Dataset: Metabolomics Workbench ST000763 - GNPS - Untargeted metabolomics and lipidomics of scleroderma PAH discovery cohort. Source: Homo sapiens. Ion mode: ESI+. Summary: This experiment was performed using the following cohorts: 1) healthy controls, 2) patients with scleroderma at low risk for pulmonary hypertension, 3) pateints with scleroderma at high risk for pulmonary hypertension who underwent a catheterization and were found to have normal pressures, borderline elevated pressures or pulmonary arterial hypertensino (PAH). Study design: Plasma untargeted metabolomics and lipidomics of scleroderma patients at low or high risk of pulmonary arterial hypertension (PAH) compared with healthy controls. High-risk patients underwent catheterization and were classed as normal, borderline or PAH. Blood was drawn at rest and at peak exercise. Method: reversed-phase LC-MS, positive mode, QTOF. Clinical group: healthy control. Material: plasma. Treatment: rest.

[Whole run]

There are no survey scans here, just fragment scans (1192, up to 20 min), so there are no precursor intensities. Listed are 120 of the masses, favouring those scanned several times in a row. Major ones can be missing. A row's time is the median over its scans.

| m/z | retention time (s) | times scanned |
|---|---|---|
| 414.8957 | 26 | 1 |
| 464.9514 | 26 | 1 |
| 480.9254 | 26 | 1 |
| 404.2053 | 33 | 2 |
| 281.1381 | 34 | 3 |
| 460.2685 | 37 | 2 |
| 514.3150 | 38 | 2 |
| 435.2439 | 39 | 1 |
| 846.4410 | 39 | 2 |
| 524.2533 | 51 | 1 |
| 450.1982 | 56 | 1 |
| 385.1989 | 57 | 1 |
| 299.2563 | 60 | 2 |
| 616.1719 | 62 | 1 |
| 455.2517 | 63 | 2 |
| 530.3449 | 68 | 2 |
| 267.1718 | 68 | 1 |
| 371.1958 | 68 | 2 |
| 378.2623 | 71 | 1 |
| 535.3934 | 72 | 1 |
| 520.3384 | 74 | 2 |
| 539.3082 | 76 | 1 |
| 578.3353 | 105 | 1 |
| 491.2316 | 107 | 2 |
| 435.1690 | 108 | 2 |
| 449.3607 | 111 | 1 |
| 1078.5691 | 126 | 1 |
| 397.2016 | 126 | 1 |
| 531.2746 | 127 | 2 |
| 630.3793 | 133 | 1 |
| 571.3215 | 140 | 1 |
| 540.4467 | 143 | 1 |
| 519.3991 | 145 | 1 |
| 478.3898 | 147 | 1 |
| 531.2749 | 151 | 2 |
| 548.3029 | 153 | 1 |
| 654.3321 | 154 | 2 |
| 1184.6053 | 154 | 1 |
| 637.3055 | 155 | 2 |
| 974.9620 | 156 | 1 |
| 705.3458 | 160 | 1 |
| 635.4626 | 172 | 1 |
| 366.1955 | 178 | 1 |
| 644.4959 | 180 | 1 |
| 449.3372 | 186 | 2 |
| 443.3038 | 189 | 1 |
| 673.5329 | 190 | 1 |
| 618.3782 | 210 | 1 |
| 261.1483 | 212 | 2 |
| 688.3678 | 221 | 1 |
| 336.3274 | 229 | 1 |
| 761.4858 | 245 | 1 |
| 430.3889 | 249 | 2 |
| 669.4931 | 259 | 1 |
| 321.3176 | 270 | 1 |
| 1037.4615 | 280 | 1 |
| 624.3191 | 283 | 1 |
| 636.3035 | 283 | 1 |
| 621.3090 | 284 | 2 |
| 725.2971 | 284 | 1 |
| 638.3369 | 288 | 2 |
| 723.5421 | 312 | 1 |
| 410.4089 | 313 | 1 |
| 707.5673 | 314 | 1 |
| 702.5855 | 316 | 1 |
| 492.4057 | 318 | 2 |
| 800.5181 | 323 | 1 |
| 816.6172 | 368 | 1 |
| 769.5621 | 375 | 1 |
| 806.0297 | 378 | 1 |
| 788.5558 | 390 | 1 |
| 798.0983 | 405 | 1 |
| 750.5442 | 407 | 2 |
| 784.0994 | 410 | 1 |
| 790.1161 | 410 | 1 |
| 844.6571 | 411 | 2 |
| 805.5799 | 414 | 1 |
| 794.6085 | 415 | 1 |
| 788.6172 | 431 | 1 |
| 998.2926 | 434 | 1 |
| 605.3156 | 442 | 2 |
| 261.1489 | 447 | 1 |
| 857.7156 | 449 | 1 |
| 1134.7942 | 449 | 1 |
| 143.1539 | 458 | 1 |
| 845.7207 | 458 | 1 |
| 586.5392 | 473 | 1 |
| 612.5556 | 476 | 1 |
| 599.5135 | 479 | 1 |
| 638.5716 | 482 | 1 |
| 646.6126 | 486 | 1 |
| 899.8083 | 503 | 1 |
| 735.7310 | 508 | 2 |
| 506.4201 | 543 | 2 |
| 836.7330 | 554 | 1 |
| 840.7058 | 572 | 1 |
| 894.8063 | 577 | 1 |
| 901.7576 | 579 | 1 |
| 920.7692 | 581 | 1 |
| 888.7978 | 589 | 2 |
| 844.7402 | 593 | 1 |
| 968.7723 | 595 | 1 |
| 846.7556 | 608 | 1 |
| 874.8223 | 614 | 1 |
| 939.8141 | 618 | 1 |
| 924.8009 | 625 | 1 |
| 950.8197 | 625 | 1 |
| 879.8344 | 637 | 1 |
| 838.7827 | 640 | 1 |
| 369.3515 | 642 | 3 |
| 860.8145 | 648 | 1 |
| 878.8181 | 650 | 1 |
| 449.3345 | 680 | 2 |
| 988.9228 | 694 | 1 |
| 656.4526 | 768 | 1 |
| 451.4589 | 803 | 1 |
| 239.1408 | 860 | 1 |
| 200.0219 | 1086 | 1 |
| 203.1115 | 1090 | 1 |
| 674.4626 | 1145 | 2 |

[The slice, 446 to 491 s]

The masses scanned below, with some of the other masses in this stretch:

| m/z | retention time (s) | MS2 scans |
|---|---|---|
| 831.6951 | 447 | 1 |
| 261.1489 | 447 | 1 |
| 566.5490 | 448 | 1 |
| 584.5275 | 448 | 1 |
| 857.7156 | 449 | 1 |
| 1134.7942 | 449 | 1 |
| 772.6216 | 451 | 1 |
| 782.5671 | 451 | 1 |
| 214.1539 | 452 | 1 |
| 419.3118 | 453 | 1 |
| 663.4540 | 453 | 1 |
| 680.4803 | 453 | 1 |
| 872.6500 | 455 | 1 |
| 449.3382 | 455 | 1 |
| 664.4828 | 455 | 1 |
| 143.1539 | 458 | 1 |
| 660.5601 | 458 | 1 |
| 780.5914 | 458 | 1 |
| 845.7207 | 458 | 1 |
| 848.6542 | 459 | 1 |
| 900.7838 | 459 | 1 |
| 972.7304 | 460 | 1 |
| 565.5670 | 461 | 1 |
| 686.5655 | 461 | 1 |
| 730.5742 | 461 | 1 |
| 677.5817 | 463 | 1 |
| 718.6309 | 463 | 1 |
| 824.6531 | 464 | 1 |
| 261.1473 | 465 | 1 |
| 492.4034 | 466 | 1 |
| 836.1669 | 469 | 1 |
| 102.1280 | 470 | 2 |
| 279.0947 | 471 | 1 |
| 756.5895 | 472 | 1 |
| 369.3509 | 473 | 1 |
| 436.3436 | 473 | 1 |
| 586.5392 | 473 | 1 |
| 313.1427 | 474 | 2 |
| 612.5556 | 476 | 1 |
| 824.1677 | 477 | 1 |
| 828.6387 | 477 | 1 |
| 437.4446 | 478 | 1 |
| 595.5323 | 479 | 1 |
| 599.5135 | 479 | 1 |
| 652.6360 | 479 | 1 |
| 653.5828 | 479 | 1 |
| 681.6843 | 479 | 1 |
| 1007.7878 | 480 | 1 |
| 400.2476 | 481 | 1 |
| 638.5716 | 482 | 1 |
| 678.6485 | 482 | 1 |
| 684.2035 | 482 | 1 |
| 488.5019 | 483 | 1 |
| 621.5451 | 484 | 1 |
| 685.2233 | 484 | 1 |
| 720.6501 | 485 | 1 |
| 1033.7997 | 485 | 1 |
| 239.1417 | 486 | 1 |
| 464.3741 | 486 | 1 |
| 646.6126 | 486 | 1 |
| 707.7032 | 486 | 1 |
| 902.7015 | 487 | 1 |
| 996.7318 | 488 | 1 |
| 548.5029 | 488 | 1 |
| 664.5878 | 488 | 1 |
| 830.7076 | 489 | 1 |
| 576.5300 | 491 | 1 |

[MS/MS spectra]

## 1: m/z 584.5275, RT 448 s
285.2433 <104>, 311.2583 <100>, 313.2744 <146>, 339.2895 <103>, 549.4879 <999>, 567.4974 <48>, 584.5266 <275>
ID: C35H70NO5+; most likely C35H66O5 as [M+NH4]+. No structure assigned. Class: Glycerolipids.
Peaks: 285.2433 C17H33O3+; 311.2583 C19H35O3+; 313.2744 C19H37O3+; 339.2895 C21H39O3+; 549.4879 C35H65O4+ (H2O + NH3 lost); 567.4974 C35H67O5+ (NH3 lost); 584.5266 C35H70NO5+ (precursor)

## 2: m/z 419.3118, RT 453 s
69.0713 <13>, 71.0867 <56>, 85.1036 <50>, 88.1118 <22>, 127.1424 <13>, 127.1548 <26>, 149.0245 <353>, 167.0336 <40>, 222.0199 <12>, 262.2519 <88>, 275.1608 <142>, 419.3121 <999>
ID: Best ion formula, uncertain: C24H44NaO4+. This scan alone may not settle the call.

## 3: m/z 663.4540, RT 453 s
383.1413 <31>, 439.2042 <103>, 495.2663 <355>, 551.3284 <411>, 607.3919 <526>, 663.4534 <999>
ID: Level 2: Tris(2,4-di-tert-butylphenyl)phosphate | C42H63O4P | [M+H]+ | CC(C)(C)c1ccc(OP(=O)(Oc2ccc(C(C)(C)C)cc2C(C)(C)C)Oc2ccc(C(C)(C)C)cc2C(C)(C)C)c(C(C)(C)C)c1. (Organic phosphoric acids and derivatives).
Peaks: 383.1413 C22H24O4P+; 439.2042 C26H32O4P+; 495.2663 C30H40O4P+; 551.3284 C34H48O4P+; 607.3919 C38H56O4P+ (C4H8 lost); 663.4534 C42H64O4P+ (precursor)

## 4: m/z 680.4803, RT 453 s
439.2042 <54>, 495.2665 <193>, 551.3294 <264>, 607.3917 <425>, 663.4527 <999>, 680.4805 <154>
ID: Appears at about the same time as scan 3, and the two masses fit one molecule, C42H63O4P, as [M+H]+ there and [M+NH4]+ here. Likely Tris(2,4-di-tert-butylphenyl)phosphate, CC(C)(C)c1ccc(OP(=O)(Oc2ccc(C(C)(C)C)cc2C(C)(C)C)Oc2ccc(C(C)(C)C)cc2C(C)(C)C)c(C(C)(C)C)c1 (C42H63O4P, [M+NH4]+). Class: Organic phosphoric acids and derivatives.
Chance of each structure for C42H63O4P [M+NH4]+: Tris(2,4-di-tert-butylphenyl)phosphate, CC(C)(C)c1ccc(OP(=O)(Oc2ccc(C(C)(C)C)cc2C(C)(C)C)Oc2ccc(C(C)(C)C)cc2C(C)(C)C)c(C(C)(C)C)c1 0.73; tris(3,5-ditert-butylphenyl) phosphate, CC(C)(C)c1cc(OP(=O)(Oc2cc(C(C)(C)C)cc(C(C)(C)C)c2)Oc2cc(C(C)(C)C)cc(C(C)(C)C)c2)cc(C(C)(C)C)c1 0.04; other 0.23
Peaks: 439.2042 C26H32O4P+; 495.2665 C30H40O4P+; 551.3294 C34H48O4P+; 607.3917 C38H56O4P+ (C4H11N lost); 663.4527 C42H64O4P+ (NH3 lost); 680.4805 C42H67NO4P+ (precursor)

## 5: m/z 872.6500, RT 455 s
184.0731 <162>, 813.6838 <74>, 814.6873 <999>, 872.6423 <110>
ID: Best ion formula, uncertain: C50H92NNaO7P+. Much of the strong signal is not assigned to this ion.

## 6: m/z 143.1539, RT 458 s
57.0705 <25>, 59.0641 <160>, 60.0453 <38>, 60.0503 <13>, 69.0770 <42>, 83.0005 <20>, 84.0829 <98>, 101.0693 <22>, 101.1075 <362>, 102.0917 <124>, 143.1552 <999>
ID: C8H19N2+; most likely C8H18N2 as [M+H]+. No structure assigned.

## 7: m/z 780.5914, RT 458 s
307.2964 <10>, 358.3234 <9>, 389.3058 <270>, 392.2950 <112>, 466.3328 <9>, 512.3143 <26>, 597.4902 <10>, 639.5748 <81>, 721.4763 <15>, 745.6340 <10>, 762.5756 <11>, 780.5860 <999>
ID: Tentatively the lipid PE O-40:5 (C45H82NO7P, [M+H]+).
Peaks: 389.3058 C25H41O3+; 512.3143 C27H47NO6P+; 639.5748 C43H75O3+; 780.5860 C45H83NO7P+ (precursor)

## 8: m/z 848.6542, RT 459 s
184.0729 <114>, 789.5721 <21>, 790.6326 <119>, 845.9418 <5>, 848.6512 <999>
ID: Best ion formula, uncertain: C50H91NO7P+.

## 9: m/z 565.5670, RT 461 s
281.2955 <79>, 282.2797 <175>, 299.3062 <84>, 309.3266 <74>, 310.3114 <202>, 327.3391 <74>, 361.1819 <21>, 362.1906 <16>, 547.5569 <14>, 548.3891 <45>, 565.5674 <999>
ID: [M+H]+ of C36H72N2O2; probably N-[2-(hexadecanoylamino)ethyl]octadecanamide, CCCCCCCCCCCCCCCCCC(=O)NCCNC(=O)CCCCCCCCCCCCCCC or a near isomer.
Peaks: 281.2955 C18H37N2+; 282.2797 C18H36NO+; 299.3062 C18H39N2O+; 309.3266 C20H41N2+; 310.3114 C20H40NO+; 327.3391 C20H43N2O+; 547.5569 C36H71N2O+ (H2O lost); 565.5674 C36H73N2O2+ (precursor)

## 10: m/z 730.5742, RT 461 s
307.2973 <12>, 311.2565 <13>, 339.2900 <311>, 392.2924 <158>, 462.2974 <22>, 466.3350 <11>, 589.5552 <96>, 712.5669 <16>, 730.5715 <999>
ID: Tentatively the lipid PE O-36:2 (C41H80NO7P, [M+H]+).
Peaks: 339.2900 C21H39O3+; 392.2924 C20H43NO4P+; 462.2974 C23H45NO6P+; 589.5552 C39H73O3+; 712.5669 C41H79NO6P+ (H2O lost); 730.5715 C41H81NO7P+ (precursor)

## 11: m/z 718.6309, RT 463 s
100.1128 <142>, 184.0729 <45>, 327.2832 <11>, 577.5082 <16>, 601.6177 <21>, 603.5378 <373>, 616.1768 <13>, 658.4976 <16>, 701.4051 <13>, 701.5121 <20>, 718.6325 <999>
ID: Best ion formula, uncertain: C43H85NNaO5+. This ion alone may not settle the call.
Peaks: 100.1128 C6H14N+; 718.6325 C43H85NNaO5+ (precursor)

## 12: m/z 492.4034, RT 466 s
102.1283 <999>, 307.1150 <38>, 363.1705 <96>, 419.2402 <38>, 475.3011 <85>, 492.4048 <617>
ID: Best ion formula, uncertain: C28H55NNaO4+. This ion alone may not settle the call.
Peaks: 102.1283 C6H16N+; 492.4048 C28H55NNaO4+ (precursor)

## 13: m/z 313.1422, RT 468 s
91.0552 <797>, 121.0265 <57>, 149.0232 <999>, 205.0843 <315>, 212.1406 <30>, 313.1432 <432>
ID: [M+H]+ of C19H20O4; probably Benzyl butyl phthalate, CCCCOC(=O)c1ccccc1C(=O)OCc1ccccc1 or a near isomer. Class: Benzene and substituted derivatives.
Chance of each structure for C19H20O4 [M+H]+: Benzyl butyl phthalate, CCCCOC(=O)c1ccccc1C(=O)OCc1ccccc1 0.45; other 0.55
Peaks: 91.0552 C7H7+; 149.0232 C8H5O3+; 313.1432 C19H21O4+ (precursor)

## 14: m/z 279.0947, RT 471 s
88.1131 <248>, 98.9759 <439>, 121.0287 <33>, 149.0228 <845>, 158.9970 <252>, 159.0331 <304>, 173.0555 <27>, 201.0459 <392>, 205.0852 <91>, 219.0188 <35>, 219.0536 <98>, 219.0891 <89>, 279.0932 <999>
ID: The ion is C18H16OP+. Much of the strong signal is not assigned to this ion.

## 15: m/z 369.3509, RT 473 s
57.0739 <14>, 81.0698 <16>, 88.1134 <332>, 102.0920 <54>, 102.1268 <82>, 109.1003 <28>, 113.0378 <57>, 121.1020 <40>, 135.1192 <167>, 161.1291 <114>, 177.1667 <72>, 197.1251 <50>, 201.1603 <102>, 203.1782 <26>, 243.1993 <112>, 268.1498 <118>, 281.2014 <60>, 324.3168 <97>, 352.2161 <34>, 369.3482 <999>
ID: Small ions: 121.1020 C9H13+, 102.0920 C5H12NO+, 88.1134 C5H14N+.

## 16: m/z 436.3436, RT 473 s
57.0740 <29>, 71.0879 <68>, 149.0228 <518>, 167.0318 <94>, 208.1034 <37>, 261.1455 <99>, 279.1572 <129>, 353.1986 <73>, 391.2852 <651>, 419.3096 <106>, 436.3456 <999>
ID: C26H46NO4+; most likely C26H42O4 as [M+NH4]+. No structure assigned. Class: Benzene and substituted derivatives. This scan alone may not settle the call.
Peaks: 149.0228 C8H5O3+; 391.2852 C24H39O4+ (C2H7N lost); 436.3456 C26H46NO4+ (precursor)

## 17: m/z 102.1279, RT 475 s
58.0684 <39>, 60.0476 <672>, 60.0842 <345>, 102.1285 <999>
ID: Best ion formula, uncertain: C6H16N+.

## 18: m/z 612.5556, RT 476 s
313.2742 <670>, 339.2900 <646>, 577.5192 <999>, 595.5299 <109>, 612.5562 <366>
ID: The fragments point to diacylglycerol: DG 16:0_18:1, C37H70O5, [M+NH4]+.
Peaks: 313.2742 C19H37O3+; 339.2900 C21H39O3+; 577.5192 C37H69O4+ (H2O + NH3 lost); 595.5299 C37H71O5+ (NH3 lost); 612.5562 C37H74NO5+ (precursor)

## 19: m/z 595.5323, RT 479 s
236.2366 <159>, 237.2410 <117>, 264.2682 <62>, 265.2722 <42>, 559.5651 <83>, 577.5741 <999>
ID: Elutes with scan 18, and the two masses fit one molecule, C37H70O5, as [M+NH4]+ there and [M+H]+ here. So this ion is probably C37H71O5+.

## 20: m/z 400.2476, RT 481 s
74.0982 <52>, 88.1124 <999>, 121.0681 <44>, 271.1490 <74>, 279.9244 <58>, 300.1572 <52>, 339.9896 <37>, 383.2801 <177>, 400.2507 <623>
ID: Tentative formulas, best first: C24H34NO4+ 0.60. The first would be C24H33NO4 as [M+H]+. Assuming C24H34NO4+: fragment formulas: 271.1490 C21H19+, 88.1124 C5H14N+.

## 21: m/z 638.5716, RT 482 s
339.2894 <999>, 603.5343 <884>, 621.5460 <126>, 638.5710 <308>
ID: diacylglycerol; DG 18:1_18:1; C39H72O5; [M+NH4]+. Chain lengths come from the fragments; sn-positions and double-bond positions are open.
Peaks: 339.2894 C21H39O3+; 603.5343 C39H71O4+ (H2O + NH3 lost); 621.5460 C39H73O5+ (NH3 lost); 638.5710 C39H76NO5+ (precursor)

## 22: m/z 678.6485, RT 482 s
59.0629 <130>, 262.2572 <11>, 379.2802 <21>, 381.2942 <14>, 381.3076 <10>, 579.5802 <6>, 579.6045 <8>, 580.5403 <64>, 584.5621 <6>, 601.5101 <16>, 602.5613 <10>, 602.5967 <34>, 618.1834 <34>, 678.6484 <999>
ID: Reads as inorganic or metal-containing ion. This scan alone may not settle the call.

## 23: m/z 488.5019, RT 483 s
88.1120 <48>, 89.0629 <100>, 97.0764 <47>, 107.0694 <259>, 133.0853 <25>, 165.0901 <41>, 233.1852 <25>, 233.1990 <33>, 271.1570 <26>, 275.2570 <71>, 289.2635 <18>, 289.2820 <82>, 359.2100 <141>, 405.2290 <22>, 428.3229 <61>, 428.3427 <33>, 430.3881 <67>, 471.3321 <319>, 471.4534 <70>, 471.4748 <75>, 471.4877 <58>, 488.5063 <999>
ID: Best ion formula, uncertain: C30H66NO3+. This scan alone may not settle the call.

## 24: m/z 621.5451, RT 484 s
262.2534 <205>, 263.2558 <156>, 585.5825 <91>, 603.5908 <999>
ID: Comes out with scan 21, and together they fit one molecule, C39H72O5, as [M+NH4]+ there and [M+H]+ here. That would make the ion C39H73O5+.

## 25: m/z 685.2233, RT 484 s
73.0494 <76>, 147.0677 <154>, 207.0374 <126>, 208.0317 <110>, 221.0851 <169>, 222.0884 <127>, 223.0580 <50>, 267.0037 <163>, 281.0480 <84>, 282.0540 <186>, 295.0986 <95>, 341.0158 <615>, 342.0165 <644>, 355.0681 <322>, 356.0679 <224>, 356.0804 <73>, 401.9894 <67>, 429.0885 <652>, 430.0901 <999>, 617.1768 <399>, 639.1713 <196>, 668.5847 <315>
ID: Reads as siloxane background ion.

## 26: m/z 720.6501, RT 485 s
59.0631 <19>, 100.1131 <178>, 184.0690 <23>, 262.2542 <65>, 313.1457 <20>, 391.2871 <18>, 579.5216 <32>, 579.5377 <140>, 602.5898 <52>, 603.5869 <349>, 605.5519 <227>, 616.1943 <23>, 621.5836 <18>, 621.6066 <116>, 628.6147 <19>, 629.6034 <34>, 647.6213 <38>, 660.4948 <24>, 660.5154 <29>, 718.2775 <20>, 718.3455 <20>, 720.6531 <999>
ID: Best ion formula, uncertain: C45H86NO5+.
Chance of each structure for C45H85NO5 [M+H]+: CCCCCCCCC=CCCCCCCCC(=O)OCC(COCCN(CC)CC)OC(=O)CCCCCCCC=CCCCCCCCC 0.24; other 0.76
Peaks: 100.1131 C6H14N+; 262.2542 C18H32N+; 391.2871 C24H39O4+; 579.5377 C37H71O4+; 602.5898 C40H76NO2+; 603.5869 C44H75+; 605.5519 C39H73O4+; 621.5836 C40H77O4+ (C5H9NO lost); 720.6531 C45H86NO5+ (precursor)

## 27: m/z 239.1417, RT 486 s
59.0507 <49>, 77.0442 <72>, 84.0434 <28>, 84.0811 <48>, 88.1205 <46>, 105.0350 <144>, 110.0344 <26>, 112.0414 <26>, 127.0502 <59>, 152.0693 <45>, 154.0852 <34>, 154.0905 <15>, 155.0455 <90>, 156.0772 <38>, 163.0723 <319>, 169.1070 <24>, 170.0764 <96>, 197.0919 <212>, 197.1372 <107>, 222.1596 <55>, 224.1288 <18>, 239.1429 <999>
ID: No annotation.

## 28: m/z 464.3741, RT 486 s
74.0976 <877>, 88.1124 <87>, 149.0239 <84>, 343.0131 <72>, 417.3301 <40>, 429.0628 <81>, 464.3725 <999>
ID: Best ion formula, uncertain: C28H50NO4+. Class: Steroids and steroid derivatives.
Peaks: 74.0976 C4H12N+; 88.1124 C5H14N+; 149.0239 C8H5O3+; 464.3725 C28H50NO4+ (precursor)

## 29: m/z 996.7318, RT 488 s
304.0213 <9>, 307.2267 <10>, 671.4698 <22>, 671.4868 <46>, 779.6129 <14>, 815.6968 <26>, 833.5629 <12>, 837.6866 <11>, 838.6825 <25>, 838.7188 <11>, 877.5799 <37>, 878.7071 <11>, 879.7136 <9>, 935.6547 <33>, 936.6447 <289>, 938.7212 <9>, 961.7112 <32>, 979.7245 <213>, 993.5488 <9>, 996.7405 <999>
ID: The ion is C54H103NNaO13+. This ion alone may not settle the call.

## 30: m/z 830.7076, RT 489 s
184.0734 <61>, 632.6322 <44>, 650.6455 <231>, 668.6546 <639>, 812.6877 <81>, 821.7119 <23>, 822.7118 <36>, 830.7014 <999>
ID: Precursor loses C6H10O5 to 668.6546, C6H12O6 to 650.6455. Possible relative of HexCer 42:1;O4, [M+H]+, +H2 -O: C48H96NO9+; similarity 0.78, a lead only.

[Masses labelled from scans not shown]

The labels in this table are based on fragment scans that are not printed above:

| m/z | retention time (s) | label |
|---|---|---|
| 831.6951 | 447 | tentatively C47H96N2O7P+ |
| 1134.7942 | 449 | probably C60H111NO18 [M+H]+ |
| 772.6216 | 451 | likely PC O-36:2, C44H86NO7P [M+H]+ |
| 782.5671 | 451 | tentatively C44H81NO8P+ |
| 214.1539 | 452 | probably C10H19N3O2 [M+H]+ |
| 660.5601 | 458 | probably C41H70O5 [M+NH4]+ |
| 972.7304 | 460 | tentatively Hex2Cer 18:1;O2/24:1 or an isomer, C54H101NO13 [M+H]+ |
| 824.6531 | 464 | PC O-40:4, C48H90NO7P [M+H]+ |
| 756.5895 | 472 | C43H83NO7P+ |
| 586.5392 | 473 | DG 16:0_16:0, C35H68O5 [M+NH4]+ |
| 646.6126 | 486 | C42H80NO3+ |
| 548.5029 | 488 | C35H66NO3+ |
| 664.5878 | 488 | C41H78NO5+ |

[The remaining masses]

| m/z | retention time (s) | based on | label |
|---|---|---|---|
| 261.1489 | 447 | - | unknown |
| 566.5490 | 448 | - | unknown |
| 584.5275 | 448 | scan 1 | probably C35H66O5 [M+NH4]+ |
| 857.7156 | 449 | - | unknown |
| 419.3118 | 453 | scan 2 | tentatively C24H44NaO4+ |
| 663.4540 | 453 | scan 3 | putatively Tris(2,4-di-tert-butylphenyl)phosphate, C42H63O4P [M+H]+, usually a lab contaminant |
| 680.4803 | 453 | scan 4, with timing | probably [M+NH4]+ of the molecule that gives 663.4540 (putatively Tris(2,4-di-tert-butylphenyl)phosphate), usually a lab contaminant |
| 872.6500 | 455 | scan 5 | tentatively C50H92NNaO7P+ (the spectrum may be mixed) |
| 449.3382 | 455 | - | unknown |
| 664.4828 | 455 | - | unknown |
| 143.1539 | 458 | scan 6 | probably C8H18N2 [M+H]+ |
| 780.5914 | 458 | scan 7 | tentatively PE O-40:5, C45H82NO7P [M+H]+ |
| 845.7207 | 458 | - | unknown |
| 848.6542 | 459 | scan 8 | tentatively C50H91NO7P+ |
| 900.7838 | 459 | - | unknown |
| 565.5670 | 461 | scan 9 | likely N-[2-(hexadecanoylamino)ethyl]octadecanamide or an isomer, C36H72N2O2 [M+H]+, usually a lab contaminant |
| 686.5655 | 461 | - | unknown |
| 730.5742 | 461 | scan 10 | tentatively PE O-36:2, C41H80NO7P [M+H]+ |
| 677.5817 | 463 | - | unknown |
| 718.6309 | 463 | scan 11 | tentatively C43H85NNaO5+ |
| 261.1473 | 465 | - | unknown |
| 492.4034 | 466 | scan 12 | tentatively C28H55NNaO4+ |
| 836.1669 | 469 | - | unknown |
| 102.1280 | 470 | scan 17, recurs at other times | tentatively C6H16N+ (perhaps background, or a peak's tail) |
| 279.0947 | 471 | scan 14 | probably C18H16OP+ (the spectrum may be mixed) |
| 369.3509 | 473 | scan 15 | unknown |
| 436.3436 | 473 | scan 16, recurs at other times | probably C26H42O4 [M+NH4]+ (perhaps background, or a peak's tail) |
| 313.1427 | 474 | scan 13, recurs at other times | likely Benzyl butyl phthalate or an isomer, C19H20O4 [M+H]+, usually a lab contaminant (perhaps background, or a peak's tail) |
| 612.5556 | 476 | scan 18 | DG 16:0_18:1, C37H70O5 [M+NH4]+ |
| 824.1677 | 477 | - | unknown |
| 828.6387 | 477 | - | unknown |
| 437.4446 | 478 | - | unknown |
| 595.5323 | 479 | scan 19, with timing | probably [M+H]+ of the molecule that gives 612.5556 (DG 16:0_18:1) |
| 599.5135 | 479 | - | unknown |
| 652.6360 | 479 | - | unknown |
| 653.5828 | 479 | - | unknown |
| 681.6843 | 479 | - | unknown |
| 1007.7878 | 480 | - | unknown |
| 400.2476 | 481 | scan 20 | unknown |
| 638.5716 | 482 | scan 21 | DG 18:1_18:1, C39H72O5 [M+NH4]+ |
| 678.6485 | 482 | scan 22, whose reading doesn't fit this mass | unknown |
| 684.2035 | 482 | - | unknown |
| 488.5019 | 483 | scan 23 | tentatively C30H66NO3+ |
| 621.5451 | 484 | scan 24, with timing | probably [M+H]+ of the molecule that gives 638.5716 (DG 18:1_18:1) |
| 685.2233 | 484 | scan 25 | probably a siloxane background ion |
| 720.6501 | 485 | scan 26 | tentatively C45H86NO5+ |
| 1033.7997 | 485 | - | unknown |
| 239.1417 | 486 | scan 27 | unknown |
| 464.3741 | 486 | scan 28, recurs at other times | tentatively C28H50NO4+ (perhaps background, or a peak's tail) |
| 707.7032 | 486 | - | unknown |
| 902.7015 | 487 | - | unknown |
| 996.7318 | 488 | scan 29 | probably C54H103NNaO13+ |
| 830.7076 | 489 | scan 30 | unknown |
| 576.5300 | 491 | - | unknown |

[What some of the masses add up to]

- At 453 s, 2 masses probably come from one molecule, putatively Tris(2,4-di-tert-butylphenyl)phosphate (C42H63O4P), usually a lab contaminant: 663.4540 [M+H]+ and 680.4803 [M+NH4]+.
- At 476 s, 2 masses probably come from one molecule, DG 16:0_18:1 (C37H70O5): 612.5556 [M+NH4]+ and 595.5323 [M+H]+.
- At 482 s, 2 masses probably come from one molecule, DG 18:1_18:1 (C39H72O5): 638.5716 [M+NH4]+ and 621.5451 [M+H]+.